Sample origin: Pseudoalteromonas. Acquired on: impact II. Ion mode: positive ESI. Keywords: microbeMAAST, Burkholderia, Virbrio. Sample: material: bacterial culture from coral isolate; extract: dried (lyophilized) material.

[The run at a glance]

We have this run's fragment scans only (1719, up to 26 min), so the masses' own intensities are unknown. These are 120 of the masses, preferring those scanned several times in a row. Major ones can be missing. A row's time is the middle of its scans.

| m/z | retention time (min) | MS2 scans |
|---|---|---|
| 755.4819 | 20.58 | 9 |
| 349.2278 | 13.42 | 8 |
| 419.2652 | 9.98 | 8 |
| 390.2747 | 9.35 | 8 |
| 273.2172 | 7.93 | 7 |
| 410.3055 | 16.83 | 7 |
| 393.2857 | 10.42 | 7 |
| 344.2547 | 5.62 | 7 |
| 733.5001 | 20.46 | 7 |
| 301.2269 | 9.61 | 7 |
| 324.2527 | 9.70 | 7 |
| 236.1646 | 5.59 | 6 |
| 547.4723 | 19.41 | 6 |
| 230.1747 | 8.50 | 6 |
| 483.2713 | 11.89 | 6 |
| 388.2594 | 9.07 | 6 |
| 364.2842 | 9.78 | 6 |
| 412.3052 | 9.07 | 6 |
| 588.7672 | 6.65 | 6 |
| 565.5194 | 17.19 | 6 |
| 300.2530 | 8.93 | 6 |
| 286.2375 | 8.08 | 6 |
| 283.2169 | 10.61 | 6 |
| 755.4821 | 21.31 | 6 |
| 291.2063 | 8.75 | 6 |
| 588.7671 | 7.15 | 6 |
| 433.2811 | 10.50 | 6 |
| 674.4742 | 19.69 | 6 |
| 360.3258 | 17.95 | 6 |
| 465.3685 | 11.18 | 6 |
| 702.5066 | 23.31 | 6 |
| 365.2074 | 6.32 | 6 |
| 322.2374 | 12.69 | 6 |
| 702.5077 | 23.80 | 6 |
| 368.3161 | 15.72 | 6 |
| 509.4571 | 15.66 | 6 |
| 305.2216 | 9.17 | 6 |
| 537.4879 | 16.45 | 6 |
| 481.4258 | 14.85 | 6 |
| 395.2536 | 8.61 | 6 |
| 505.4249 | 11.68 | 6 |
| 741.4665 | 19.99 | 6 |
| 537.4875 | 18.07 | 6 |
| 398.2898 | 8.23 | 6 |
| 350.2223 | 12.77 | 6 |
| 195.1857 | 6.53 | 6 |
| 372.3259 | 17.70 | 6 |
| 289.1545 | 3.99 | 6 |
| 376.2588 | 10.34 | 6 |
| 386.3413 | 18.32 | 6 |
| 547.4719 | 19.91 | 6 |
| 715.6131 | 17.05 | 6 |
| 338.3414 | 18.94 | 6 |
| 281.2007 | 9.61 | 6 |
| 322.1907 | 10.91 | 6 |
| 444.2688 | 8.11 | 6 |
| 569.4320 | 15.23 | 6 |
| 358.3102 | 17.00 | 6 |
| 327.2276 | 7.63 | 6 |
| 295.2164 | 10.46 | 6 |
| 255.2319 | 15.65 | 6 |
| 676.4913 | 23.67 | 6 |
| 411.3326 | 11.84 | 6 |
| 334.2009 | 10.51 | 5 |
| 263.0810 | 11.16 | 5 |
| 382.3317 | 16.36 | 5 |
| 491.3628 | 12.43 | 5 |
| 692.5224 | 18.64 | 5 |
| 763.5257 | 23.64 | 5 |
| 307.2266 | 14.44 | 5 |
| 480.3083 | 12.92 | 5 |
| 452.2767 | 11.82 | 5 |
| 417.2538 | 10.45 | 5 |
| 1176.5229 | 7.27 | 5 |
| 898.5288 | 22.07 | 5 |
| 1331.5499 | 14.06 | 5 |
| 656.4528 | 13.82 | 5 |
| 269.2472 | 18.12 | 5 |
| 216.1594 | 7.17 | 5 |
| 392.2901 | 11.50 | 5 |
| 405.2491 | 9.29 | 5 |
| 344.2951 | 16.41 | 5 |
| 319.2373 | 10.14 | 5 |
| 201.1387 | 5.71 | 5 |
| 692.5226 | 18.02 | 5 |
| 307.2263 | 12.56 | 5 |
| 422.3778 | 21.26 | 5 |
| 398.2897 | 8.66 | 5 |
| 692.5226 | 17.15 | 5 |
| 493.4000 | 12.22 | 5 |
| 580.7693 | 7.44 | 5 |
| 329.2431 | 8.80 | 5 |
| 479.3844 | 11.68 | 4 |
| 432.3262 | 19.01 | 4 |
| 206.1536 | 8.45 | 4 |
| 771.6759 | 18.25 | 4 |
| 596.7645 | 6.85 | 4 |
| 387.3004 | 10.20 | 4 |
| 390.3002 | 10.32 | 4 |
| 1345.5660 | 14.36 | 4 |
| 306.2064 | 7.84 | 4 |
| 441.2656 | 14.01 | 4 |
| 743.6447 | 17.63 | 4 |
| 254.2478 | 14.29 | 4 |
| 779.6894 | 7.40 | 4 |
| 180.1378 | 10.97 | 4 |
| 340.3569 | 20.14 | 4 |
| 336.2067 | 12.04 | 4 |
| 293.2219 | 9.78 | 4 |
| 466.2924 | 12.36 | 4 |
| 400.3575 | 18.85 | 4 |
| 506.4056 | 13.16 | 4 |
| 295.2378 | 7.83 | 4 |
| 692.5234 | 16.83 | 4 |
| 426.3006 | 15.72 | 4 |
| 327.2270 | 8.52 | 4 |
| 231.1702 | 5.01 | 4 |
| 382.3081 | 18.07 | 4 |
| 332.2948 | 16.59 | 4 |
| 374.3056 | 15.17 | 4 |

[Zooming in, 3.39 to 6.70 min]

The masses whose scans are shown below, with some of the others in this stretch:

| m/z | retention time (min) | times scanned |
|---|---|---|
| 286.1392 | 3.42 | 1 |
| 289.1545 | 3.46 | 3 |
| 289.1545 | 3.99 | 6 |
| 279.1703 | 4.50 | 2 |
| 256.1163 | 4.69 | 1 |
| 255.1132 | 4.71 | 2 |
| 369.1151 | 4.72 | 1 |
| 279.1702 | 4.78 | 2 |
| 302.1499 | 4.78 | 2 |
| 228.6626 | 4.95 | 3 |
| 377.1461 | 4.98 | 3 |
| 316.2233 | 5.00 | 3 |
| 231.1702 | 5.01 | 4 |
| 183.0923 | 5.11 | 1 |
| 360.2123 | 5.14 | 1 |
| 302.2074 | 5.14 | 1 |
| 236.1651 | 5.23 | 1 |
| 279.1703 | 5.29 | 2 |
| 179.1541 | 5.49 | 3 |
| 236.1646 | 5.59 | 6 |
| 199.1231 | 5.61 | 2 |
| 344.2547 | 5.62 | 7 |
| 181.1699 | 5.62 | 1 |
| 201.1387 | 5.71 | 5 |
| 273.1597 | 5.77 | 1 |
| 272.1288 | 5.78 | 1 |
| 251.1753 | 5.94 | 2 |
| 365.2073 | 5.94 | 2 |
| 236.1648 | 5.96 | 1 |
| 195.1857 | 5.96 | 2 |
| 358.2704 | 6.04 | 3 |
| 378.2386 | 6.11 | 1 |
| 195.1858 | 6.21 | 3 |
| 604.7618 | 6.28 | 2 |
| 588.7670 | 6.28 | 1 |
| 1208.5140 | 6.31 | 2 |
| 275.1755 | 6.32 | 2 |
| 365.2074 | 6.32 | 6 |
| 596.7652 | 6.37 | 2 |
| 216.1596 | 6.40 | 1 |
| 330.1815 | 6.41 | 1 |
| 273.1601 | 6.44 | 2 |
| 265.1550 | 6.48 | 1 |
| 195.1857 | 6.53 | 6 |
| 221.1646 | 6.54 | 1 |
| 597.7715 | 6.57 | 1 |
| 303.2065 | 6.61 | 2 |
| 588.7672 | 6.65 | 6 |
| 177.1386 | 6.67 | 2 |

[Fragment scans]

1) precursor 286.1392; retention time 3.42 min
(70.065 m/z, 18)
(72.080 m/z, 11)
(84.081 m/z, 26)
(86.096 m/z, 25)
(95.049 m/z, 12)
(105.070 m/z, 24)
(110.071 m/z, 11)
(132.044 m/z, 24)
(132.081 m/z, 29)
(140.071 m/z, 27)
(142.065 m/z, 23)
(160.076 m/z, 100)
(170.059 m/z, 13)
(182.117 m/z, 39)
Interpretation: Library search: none. Ranked ion formulas (unconfirmed): C12H20N3O5+ 0.67. If right, neutral C12H19N3O5, [M+H]+. Under C12H20N3O5+: fragments: 182.117 C10H16NO2+, 170.059 C11H8NO+, 160.076 C10H10NO+, 142.065 C10H8N+, 140.071 C7H10NO2+, 132.081 C9H10N+, 132.044 C8H6NO+, 110.071 C5H8N3+, 105.070 C8H9+, 95.049 C6H7O+, 86.096 C5H12N+, 84.081 C5H10N+, 72.080 C4H10N+, 70.065 C4H8N+.

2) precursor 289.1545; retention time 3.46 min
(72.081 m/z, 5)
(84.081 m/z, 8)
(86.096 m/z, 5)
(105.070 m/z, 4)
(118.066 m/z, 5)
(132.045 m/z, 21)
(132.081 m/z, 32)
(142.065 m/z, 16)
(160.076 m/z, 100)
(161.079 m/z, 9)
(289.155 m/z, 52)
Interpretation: Best ion formula, uncertain: C16H21N2O3+.
Fragment ions:
289.155 = C16H21N2O3+ (precursor)
160.076 = C10H10NO+
142.065 = C10H8N+
132.081 = C9H10N+
132.045 = C8H6NO+
118.066 = C8H8N+
105.070 = C8H9+
86.096 = C5H12N+
84.081 = C5H10N+
72.081 = C4H10N+

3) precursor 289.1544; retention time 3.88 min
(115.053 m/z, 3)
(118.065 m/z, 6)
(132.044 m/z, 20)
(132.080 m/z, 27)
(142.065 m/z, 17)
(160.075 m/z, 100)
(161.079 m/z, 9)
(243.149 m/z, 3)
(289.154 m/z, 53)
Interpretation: Best ion formula, uncertain: C16H21N2O3+.
Fragment ions:
289.154 = C16H21N2O3+ (precursor)
160.075 = C10H10NO+
142.065 = C10H8N+
132.080 = C9H10N+
132.044 = C8H6NO+
118.065 = C8H8N+

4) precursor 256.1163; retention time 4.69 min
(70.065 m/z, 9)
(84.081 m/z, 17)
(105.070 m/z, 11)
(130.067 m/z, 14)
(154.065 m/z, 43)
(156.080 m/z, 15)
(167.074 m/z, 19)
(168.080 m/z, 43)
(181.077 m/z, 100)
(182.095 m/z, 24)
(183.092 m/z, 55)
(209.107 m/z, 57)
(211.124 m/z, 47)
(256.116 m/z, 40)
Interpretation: Ion formula C15H15N2O2+; adduct and structure open. The selected precursor is its M+1 isotope peak.

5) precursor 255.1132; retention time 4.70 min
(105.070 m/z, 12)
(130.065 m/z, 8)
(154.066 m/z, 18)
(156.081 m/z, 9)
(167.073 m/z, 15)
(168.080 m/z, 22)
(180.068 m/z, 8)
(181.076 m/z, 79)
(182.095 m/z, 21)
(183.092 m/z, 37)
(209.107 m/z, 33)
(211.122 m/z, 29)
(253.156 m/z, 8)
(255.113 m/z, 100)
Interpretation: Likely formula C15H14N2O2 ([M+H]+, ion C15H15N2O2+).
Fragment ions:
255.113 = C15H15N2O2+ (precursor)
211.122 = C14H15N2+ loss of CO2
209.107 = C14H13N2+ loss of CH2O2
183.092 = C12H11N2+ loss of C3H4O2
181.076 = C12H9N2+ loss of C3H6O2
168.080 = C12H10N+ loss of C3H5NO2
167.073 = C12H9N+•
156.081 = C11H10N+ loss of C4H5NO2
154.066 = C11H8N+
130.065 = C9H8N+
105.070 = C8H9+

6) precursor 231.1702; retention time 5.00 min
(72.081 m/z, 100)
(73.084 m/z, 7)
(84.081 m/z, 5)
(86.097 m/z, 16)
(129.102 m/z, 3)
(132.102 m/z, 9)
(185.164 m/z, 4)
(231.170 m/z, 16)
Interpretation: Likely formula C11H22N2O3 ([M+H]+, ion C11H23N2O3+). Class: Carboxylic acids and derivatives.
Chance of each structure for C11H22N2O3 [M+H]+:
Valylleucine, CC(C)CC(NC(=O)C(N)C(C)C)C(=O)O: 0.08
ValylIsoleucine, CCC(C)C(NC(=O)C(N)C(C)C)C(=O)O: 0.05
something else: 0.87
Fragment ions:
231.170 = C11H23N2O3+ (precursor)
132.102 = C6H14NO2+ loss of C5H9NO
86.097 = C5H12N+
84.081 = C5H10N+
72.081 = C4H10N+

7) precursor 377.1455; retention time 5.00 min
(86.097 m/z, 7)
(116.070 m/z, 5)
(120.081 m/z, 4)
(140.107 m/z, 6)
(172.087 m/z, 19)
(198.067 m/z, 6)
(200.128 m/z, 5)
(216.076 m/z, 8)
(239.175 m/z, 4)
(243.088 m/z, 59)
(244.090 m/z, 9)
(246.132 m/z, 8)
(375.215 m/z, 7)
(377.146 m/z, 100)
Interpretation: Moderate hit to Riboflavin, Cc1cc2nc3c(=O)[nH]c(=O)nc-3n(CC(O)C(O)C(O)CO)c2cc1C; C17H20N4O6 as [M+H]+. The formula is firmer than the structure. Compound class: Organoheterocyclic compounds / Pteridines and derivatives.
Fragment ions:
377.146 = C17H21N4O6+ (precursor)
216.076 = C11H10N3O2+
198.067 = C13H10O2+•
172.087 = C10H10N3+

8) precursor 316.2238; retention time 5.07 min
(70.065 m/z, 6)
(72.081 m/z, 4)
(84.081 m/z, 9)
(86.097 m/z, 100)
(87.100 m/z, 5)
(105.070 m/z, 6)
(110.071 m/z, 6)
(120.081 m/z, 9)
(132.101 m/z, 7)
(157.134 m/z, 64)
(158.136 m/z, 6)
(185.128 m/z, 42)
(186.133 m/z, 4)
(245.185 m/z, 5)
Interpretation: Likely formula C15H29N3O4 ([M+H]+, ion C15H30N3O4+).
Chance of each structure for C15H29N3O4 [M+H]+:
Ala-Ile-Ile, CCC(C)C(NC(=O)C(NC(=O)C(C)N)C(C)CC)C(=O)O: 0.08
Ala-Ile-Leu, CCC(C)C(NC(=O)C(C)N)C(=O)NC(CC(C)C)C(=O)O: 0.06
Ala-Leu-Ile, CCC(C)C(NC(=O)C(CC(C)C)NC(=O)C(C)N)C(=O)O: 0.05
Ala-Leu-Leu, CC(C)CC(NC(=O)C(CC(C)C)NC(=O)C(C)N)C(=O)O: 0.03
something else: 0.78
Fragment ions:
245.185 = C12H25N2O3+ loss of C3H5NO
185.128 = C9H17N2O2+
157.134 = C8H17N2O+
132.101 = C6H14NO2+
120.081 = C8H10N+
110.071 = C5H8N3+
105.070 = C8H9+
86.097 = C5H12N+
84.081 = C5H10N+
70.065 = C4H8N+

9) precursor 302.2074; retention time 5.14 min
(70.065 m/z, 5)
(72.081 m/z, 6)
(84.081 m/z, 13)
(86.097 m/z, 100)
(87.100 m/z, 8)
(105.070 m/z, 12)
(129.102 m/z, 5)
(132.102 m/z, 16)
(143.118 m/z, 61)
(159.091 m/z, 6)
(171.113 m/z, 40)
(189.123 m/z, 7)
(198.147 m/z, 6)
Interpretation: Likely formula C14H27N3O4 ([M+H]+, ion C14H28N3O4+).
Chance of each structure for C14H27N3O4 [M+H]+:
Gly-Ile-Ile, CCC(C)C(NC(=O)C(NC(=O)CN)C(C)CC)C(=O)O: 0.17
Gly-Leu-Ile, CCC(C)C(NC(=O)C(CC(C)C)NC(=O)CN)C(=O)O: 0.05
Gly-Ile-Leu, CCC(C)C(NC(=O)CN)C(=O)NC(CC(C)C)C(=O)O: 0.04
something else: 0.74
Fragment ions:
189.123 = C8H17N2O3+
171.113 = C8H15N2O2+
159.091 = C10H11N2+
143.118 = C7H15N2O+
132.102 = C6H14NO2+
129.102 = C6H13N2O+
105.070 = C8H9+
86.097 = C5H12N+
84.081 = C5H10N+
72.081 = C4H10N+
70.065 = C4H8N+

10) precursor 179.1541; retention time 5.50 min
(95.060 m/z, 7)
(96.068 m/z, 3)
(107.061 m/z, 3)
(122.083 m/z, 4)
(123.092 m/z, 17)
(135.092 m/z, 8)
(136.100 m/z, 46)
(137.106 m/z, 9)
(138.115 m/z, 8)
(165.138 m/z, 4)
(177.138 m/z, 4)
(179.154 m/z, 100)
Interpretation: Likely formula C11H18N2 ([M+H]+, ion C11H19N2+).
Fragment ions:
179.154 = C11H19N2+ (precursor)
165.138 = C10H17N2+ loss of CH2
136.100 = C8H12N2+•
135.092 = C8H11N2+ loss of C3H8
123.092 = C7H11N2+ loss of C4H8
107.061 = C6H7N2+ loss of C5H12
95.060 = C5H7N2+ loss of C6H12

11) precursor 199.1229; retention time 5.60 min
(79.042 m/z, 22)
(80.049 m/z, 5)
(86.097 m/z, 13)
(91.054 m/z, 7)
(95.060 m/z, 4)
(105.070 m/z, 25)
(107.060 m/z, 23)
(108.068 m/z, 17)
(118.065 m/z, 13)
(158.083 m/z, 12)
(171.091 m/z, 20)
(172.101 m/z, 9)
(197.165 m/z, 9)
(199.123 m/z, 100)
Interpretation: Likely formula C13H14N2 ([M+H]+, ion C13H15N2+).
Fragment ions:
199.123 = C13H15N2+ (precursor)
171.091 = C11H11N2+ loss of C2H4
158.083 = C10H10N2+•
118.065 = C8H8N+ loss of C5H7N
108.068 = C6H8N2+•
107.060 = C6H7N2+ loss of C7H8
105.070 = C8H9+ loss of C5H6N2
95.060 = C5H7N2+
91.054 = C7H7+
80.049 = C5H6N+
79.042 = C5H5N+•

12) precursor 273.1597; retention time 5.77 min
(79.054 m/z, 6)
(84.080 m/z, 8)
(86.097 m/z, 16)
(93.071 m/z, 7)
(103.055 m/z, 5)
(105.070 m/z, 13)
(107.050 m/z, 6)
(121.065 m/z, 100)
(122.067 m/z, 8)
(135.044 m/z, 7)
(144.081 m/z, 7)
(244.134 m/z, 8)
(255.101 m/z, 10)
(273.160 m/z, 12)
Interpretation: Likely formula C16H20N2O2 ([M+H]+, ion C16H21N2O2+).
Fragment ions:
273.160 = C16H21N2O2+ (precursor)
244.134 = C15H18NO2+ loss of CH3N
144.081 = C10H10N+
135.044 = C8H7O2+
121.065 = C8H9O+
107.050 = C7H7O+
105.070 = C8H9+
93.071 = C7H9+
86.097 = C5H12N+
84.080 = C5H10N+
79.054 = C6H7+

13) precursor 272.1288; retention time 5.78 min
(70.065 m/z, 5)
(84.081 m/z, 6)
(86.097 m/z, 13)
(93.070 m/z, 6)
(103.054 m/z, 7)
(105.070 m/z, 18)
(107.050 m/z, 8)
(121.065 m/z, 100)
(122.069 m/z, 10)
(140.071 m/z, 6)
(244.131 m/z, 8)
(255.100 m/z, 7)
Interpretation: Likely formula C16H17NO3 ([M+H]+, ion C16H18NO3+).
Fragment ions:
255.100 = C16H15O3+ loss of NH3
140.071 = C7H10NO2+
121.065 = C8H9O+
107.050 = C7H7O+
105.070 = C8H9+
103.054 = C8H7+
93.070 = C7H9+
86.097 = C5H12N+
84.081 = C5H10N+
70.065 = C4H8N+

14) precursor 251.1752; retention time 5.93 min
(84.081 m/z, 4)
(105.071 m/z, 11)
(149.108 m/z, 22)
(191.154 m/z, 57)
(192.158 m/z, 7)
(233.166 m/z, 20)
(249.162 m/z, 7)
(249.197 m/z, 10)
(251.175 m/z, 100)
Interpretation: Ion formula C14H23N2O2+; adduct and structure open.
Fragment ions:
251.175 = C14H23N2O2+ (precursor)
233.166 = C14H21N2O+ loss of H2O
191.154 = C12H19N2+ loss of C2H4O2
149.108 = C9H13N2+
105.071 = C8H9+
84.081 = C5H10N+

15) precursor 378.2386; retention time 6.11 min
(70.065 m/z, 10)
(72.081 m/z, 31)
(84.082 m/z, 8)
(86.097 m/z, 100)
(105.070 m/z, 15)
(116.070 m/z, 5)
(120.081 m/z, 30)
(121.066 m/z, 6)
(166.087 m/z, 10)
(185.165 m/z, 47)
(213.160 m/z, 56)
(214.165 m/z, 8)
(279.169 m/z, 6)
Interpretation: Likely formula C20H31N3O4 ([M+H]+, ion C20H32N3O4+). Class: Polypeptides.
Chance of each structure for C20H31N3O4 [M+H]+:
Ile-Val-Phe, CCC(C)C(N)C(=O)NC(C(=O)NC(Cc1ccccc1)C(=O)O)C(C)C: 0.44
Leu-Val-Phe, CC(C)CC(N)C(=O)NC(C(=O)NC(Cc1ccccc1)C(=O)O)C(C)C: 0.04
Val-Ile-Phe, CCC(C)C(NC(=O)C(N)C(C)C)C(=O)NC(Cc1ccccc1)C(=O)O: 0.03
something else: 0.49
Fragment ions:
213.160 = C11H21N2O2+
185.165 = C10H21N2O+
166.087 = C9H12NO2+
121.066 = C8H9O+
120.081 = C8H10N+
116.070 = C5H10NO2+
105.070 = C8H9+
86.097 = C5H12N+
72.081 = C4H10N+
70.065 = C4H8N+

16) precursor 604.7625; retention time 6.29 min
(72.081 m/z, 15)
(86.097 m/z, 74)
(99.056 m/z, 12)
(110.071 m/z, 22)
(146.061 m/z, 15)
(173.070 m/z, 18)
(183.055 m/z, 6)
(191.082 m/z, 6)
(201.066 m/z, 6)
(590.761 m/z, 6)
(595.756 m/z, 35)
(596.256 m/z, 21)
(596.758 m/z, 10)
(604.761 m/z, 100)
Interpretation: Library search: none. No formula scored well. Small ions: 99.056 C4H7N2O+, 86.097 C5H12N+, 72.081 C4H10N+.

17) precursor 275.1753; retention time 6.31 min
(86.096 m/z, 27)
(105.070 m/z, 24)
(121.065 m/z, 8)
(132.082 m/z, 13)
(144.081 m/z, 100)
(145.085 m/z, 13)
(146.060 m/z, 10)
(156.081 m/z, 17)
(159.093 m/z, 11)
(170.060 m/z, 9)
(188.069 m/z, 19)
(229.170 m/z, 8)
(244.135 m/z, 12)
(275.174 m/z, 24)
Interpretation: Likely formula C16H22N2O2 ([M+H]+, ion C16H23N2O2+).
Fragment ions:
275.174 = C16H23N2O2+ (precursor)
229.170 = C15H21N2+ loss of CH2O2
159.093 = C10H11N2+
156.081 = C11H10N+
146.060 = C9H8NO+
144.081 = C10H10N+
132.082 = C9H10N+
121.065 = C8H9O+
105.070 = C8H9+
86.096 = C5H12N+

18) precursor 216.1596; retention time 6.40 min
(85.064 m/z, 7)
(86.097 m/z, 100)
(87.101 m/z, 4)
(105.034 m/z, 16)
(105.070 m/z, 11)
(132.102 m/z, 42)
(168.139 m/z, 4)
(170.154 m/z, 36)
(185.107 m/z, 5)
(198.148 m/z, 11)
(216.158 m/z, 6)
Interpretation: Likely formula C11H21NO3 ([M+H]+, ion C11H22NO3+). Class: Carboxylic acids and derivatives.
Chance of each structure for C11H21NO3 [M+H]+:
4-methyl-2-(3-methylbutanoylamino)pentanoic acid, CC(C)CC(=O)NC(CC(C)C)C(=O)O (in silico): 0.05
4-methyl-2-(2-methylbutanoylamino)pentanoic acid, CCC(C)C(=O)NC(CC(C)C)C(=O)O: 0.05
something else: 0.90
Fragment ions:
216.158 = C11H22NO3+ (precursor)
198.148 = C11H20NO2+ loss of H2O
170.154 = C10H20NO+ loss of CH2O2
168.139 = C10H18NO+ loss of CH4O2
132.102 = C6H14NO2+ loss of C5H8O
105.070 = C8H9+
105.034 = C7H5O+
86.097 = C5H12N+
85.064 = C5H9O+

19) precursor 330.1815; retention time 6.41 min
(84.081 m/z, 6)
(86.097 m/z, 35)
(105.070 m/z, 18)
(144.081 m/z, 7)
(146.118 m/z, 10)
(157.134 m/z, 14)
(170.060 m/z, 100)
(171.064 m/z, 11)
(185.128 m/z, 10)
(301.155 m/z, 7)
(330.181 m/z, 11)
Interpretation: Best ion formula, uncertain: C18H24N3O3+.
Fragment ions:
330.181 = C18H24N3O3+ (precursor)
301.155 = C17H21N2O3+ loss of CH3N
185.128 = C9H17N2O2+
170.060 = C11H8NO+
157.134 = C8H17N2O+
146.118 = C7H16NO2+
144.081 = C10H10N+
105.070 = C8H9+
86.097 = C5H12N+
84.081 = C5H10N+

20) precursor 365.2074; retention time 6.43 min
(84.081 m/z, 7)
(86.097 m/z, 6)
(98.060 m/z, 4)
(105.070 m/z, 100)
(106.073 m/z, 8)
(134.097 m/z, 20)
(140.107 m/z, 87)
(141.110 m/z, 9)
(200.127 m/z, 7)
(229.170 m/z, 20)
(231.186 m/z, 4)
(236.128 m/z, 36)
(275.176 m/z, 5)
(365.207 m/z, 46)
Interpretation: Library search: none. Ranked ion formulas (unconfirmed): C19H29N2O5+ 0.51. If right, neutral C19H28N2O5, [M+H]+. Under C19H29N2O5+: assigned product ions: 275.176 C16H23N2O2+, 236.128 C13H18NO3+, 229.170 C15H21N2+, 200.127 C10H18NO3+, 140.107 C8H14NO+, 134.097 C9H12N+, 105.070 C8H9+, 98.060 C5H8NO+, 86.097 C5H12N+, 84.081 C5H10N+.

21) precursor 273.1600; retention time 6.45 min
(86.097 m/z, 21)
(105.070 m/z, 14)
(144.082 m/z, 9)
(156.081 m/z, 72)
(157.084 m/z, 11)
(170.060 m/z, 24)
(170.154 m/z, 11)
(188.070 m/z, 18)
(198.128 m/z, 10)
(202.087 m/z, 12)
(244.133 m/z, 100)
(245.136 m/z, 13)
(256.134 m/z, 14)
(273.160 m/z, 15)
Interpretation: Likely formula C16H20N2O2 ([M+H]+, ion C16H21N2O2+).
Chance of each structure for C16H20N2O2 [M+H]+:
CC(C)CC1NC(C(=O)O)Cc2c1[nH]c1ccccc21: 0.12
CCCCC1NC(C(=O)O)Cc2c1[nH]c1ccccc21: 0.08
CCCCOC(=O)C1NCCc2c1[nH]c1ccccc21: 0.04
something else: 0.76
Fragment ions:
273.160 = C16H21N2O2+ (precursor)
256.134 = C16H18NO2+ loss of NH3
244.133 = C15H18NO2+ loss of CH3N
202.087 = C12H12NO2+ loss of C4H9N
198.128 = C14H16N+ loss of C2H5NO2
188.070 = C11H10NO2+ loss of C5H11N
170.060 = C11H8NO+
156.081 = C11H10N+
144.082 = C10H10N+
105.070 = C8H9+
86.097 = C5H12N+

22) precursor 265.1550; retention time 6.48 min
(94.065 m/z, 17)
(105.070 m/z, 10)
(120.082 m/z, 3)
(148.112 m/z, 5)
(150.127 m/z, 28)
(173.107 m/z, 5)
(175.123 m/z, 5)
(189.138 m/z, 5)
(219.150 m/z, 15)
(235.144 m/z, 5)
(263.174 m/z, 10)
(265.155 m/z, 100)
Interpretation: Best ion formula, uncertain: C14H21N2O3+.
Fragment ions:
265.155 = C14H21N2O3+ (precursor)
235.144 = C13H19N2O2+ loss of CH2O
219.150 = C13H19N2O+ loss of CH2O2
189.138 = C12H17N2+ loss of C2H4O3
175.123 = C11H15N2+ loss of C3H6O3
173.107 = C11H13N2+ loss of C3H8O3
150.127 = C10H16N+
148.112 = C10H14N+
120.082 = C8H10N+
105.070 = C8H9+
94.065 = C6H8N+

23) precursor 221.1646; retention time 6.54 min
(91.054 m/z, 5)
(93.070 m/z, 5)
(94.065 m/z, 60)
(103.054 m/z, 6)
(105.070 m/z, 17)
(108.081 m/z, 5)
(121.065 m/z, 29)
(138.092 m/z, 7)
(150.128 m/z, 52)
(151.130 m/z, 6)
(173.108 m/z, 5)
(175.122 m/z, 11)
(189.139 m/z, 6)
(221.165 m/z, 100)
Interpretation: Likely formula C13H20N2O ([M+H]+, ion C13H21N2O+).
Fragment ions:
221.165 = C13H21N2O+ (precursor)
189.139 = C12H17N2+ loss of CH4O
173.108 = C11H13N2+
150.128 = C10H16N+ loss of C3H5NO
138.092 = C8H12NO+ loss of C5H9N
121.065 = C8H9O+
108.081 = C7H10N+
105.070 = C8H9+
103.054 = C8H7+
94.065 = C6H8N+
93.070 = C7H9+
91.054 = C7H7+

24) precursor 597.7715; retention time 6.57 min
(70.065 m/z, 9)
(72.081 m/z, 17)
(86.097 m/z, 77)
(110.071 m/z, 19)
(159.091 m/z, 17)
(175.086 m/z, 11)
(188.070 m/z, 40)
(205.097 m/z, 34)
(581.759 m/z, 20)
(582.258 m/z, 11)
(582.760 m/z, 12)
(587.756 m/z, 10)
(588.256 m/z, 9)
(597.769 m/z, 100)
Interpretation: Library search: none. No formula scored well. Small ions: 159.091 C10H11N2+, 86.097 C5H12N+, 72.081 C4H10N+, 70.065 C4H8N+.

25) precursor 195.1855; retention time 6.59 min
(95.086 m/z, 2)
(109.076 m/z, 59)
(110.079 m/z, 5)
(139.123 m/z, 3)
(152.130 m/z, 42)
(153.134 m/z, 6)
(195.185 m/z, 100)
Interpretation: Ion formula C12H23N2+; adduct and structure open. Class: Azoles.
Fragment ions:
195.185 = C12H23N2+ (precursor)
139.123 = C8H15N2+ loss of C4H8
109.076 = C6H9N2+ loss of C6H14

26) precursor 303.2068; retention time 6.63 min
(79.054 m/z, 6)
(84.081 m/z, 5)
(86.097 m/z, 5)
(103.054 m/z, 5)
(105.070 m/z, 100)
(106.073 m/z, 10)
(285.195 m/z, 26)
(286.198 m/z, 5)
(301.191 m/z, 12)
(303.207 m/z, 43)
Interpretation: Likely formula C18H26N2O2 ([M+H]+, ion C18H27N2O2+).
Fragment ions:
303.207 = C18H27N2O2+ (precursor)
285.195 = C18H25N2O+ loss of H2O
105.070 = C8H9+
103.054 = C8H7+
86.097 = C5H12N+
84.081 = C5H10N+
79.054 = C6H7+

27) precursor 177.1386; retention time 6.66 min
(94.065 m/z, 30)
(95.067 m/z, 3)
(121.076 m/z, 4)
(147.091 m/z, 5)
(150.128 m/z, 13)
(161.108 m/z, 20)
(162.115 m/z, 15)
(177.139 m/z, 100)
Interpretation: Likely formula C11H16N2 ([M+H]+, ion C11H17N2+).
Chance of each structure for C11H16N2 [M+H]+:
2-tert-butyl-6,7-dihydro-1H-benzimidazole, CC(C)(C)c1nc2c([nH]1)CCC=C2: 0.13
something else: 0.87
Fragment ions:
177.139 = C11H17N2+ (precursor)
162.115 = C10H14N2+•
161.108 = C10H13N2+ loss of CH4
150.128 = C10H16N+ loss of HCN
147.091 = C9H11N2+ loss of C2H6
121.076 = C7H9N2+ loss of C4H8
94.065 = C6H8N+ loss of C5H9N

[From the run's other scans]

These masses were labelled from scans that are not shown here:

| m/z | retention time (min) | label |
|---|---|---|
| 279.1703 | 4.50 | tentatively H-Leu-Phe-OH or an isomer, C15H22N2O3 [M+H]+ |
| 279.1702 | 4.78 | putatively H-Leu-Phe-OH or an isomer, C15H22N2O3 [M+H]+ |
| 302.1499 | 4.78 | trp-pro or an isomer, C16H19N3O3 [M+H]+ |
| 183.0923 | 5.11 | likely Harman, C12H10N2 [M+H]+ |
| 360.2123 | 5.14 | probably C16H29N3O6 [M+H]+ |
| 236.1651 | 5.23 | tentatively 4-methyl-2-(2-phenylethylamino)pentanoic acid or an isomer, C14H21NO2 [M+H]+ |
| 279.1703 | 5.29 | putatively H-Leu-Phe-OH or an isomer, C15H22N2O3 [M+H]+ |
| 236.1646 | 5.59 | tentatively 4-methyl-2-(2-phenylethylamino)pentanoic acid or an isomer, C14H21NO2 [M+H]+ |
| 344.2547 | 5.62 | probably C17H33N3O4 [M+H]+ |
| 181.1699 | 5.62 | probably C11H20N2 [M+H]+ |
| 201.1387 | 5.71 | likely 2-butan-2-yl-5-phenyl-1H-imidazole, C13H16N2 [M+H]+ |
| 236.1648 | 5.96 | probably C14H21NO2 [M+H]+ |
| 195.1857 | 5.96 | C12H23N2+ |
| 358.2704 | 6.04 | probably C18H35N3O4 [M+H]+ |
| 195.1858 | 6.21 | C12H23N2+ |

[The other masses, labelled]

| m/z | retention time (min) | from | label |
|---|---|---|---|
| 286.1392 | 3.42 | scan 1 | unassigned |
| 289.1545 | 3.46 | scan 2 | tentatively C16H21N2O3+ |
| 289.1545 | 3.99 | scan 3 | tentatively C16H21N2O3+ |
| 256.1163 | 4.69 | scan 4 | perhaps an isotope peak of C15H15N2O2+ |
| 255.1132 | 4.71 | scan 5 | probably C15H14N2O2 [M+H]+ |
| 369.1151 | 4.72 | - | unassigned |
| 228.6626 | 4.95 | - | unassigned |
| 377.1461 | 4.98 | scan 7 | tentatively Riboflavin or an isomer, C17H20N4O6 [M+H]+ |
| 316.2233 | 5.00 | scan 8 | probably C15H29N3O4 [M+H]+ |
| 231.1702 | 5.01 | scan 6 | probably C11H22N2O3 [M+H]+ |
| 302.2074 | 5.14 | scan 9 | probably C14H27N3O4 [M+H]+ |
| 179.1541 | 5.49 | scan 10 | probably C11H18N2 [M+H]+ |
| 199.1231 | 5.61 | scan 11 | probably C13H14N2 [M+H]+ |
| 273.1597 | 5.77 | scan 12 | probably C16H20N2O2 [M+H]+ |
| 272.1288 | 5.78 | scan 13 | probably C16H17NO3 [M+H]+ |
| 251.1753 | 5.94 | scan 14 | C14H23N2O2+ |
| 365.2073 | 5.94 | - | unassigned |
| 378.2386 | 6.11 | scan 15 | probably C20H31N3O4 [M+H]+ |
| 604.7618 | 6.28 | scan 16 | unassigned |
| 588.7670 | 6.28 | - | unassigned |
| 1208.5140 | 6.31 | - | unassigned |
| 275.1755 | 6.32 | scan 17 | probably C16H22N2O2 [M+H]+ |
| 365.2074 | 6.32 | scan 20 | unassigned |
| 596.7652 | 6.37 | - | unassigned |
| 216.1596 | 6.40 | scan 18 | probably C11H21NO3 [M+H]+ |
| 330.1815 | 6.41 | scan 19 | tentatively C18H24N3O3+ |
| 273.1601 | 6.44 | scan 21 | probably C16H20N2O2 [M+H]+ |
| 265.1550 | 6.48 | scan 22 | tentatively C14H21N2O3+ |
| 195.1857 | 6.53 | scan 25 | C12H23N2+ |
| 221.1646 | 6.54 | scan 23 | probably C13H20N2O [M+H]+ |
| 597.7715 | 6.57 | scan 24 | unassigned |
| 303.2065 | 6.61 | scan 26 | probably C18H26N2O2 [M+H]+ |
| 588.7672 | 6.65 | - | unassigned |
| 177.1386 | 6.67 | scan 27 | probably C11H16N2 [M+H]+ |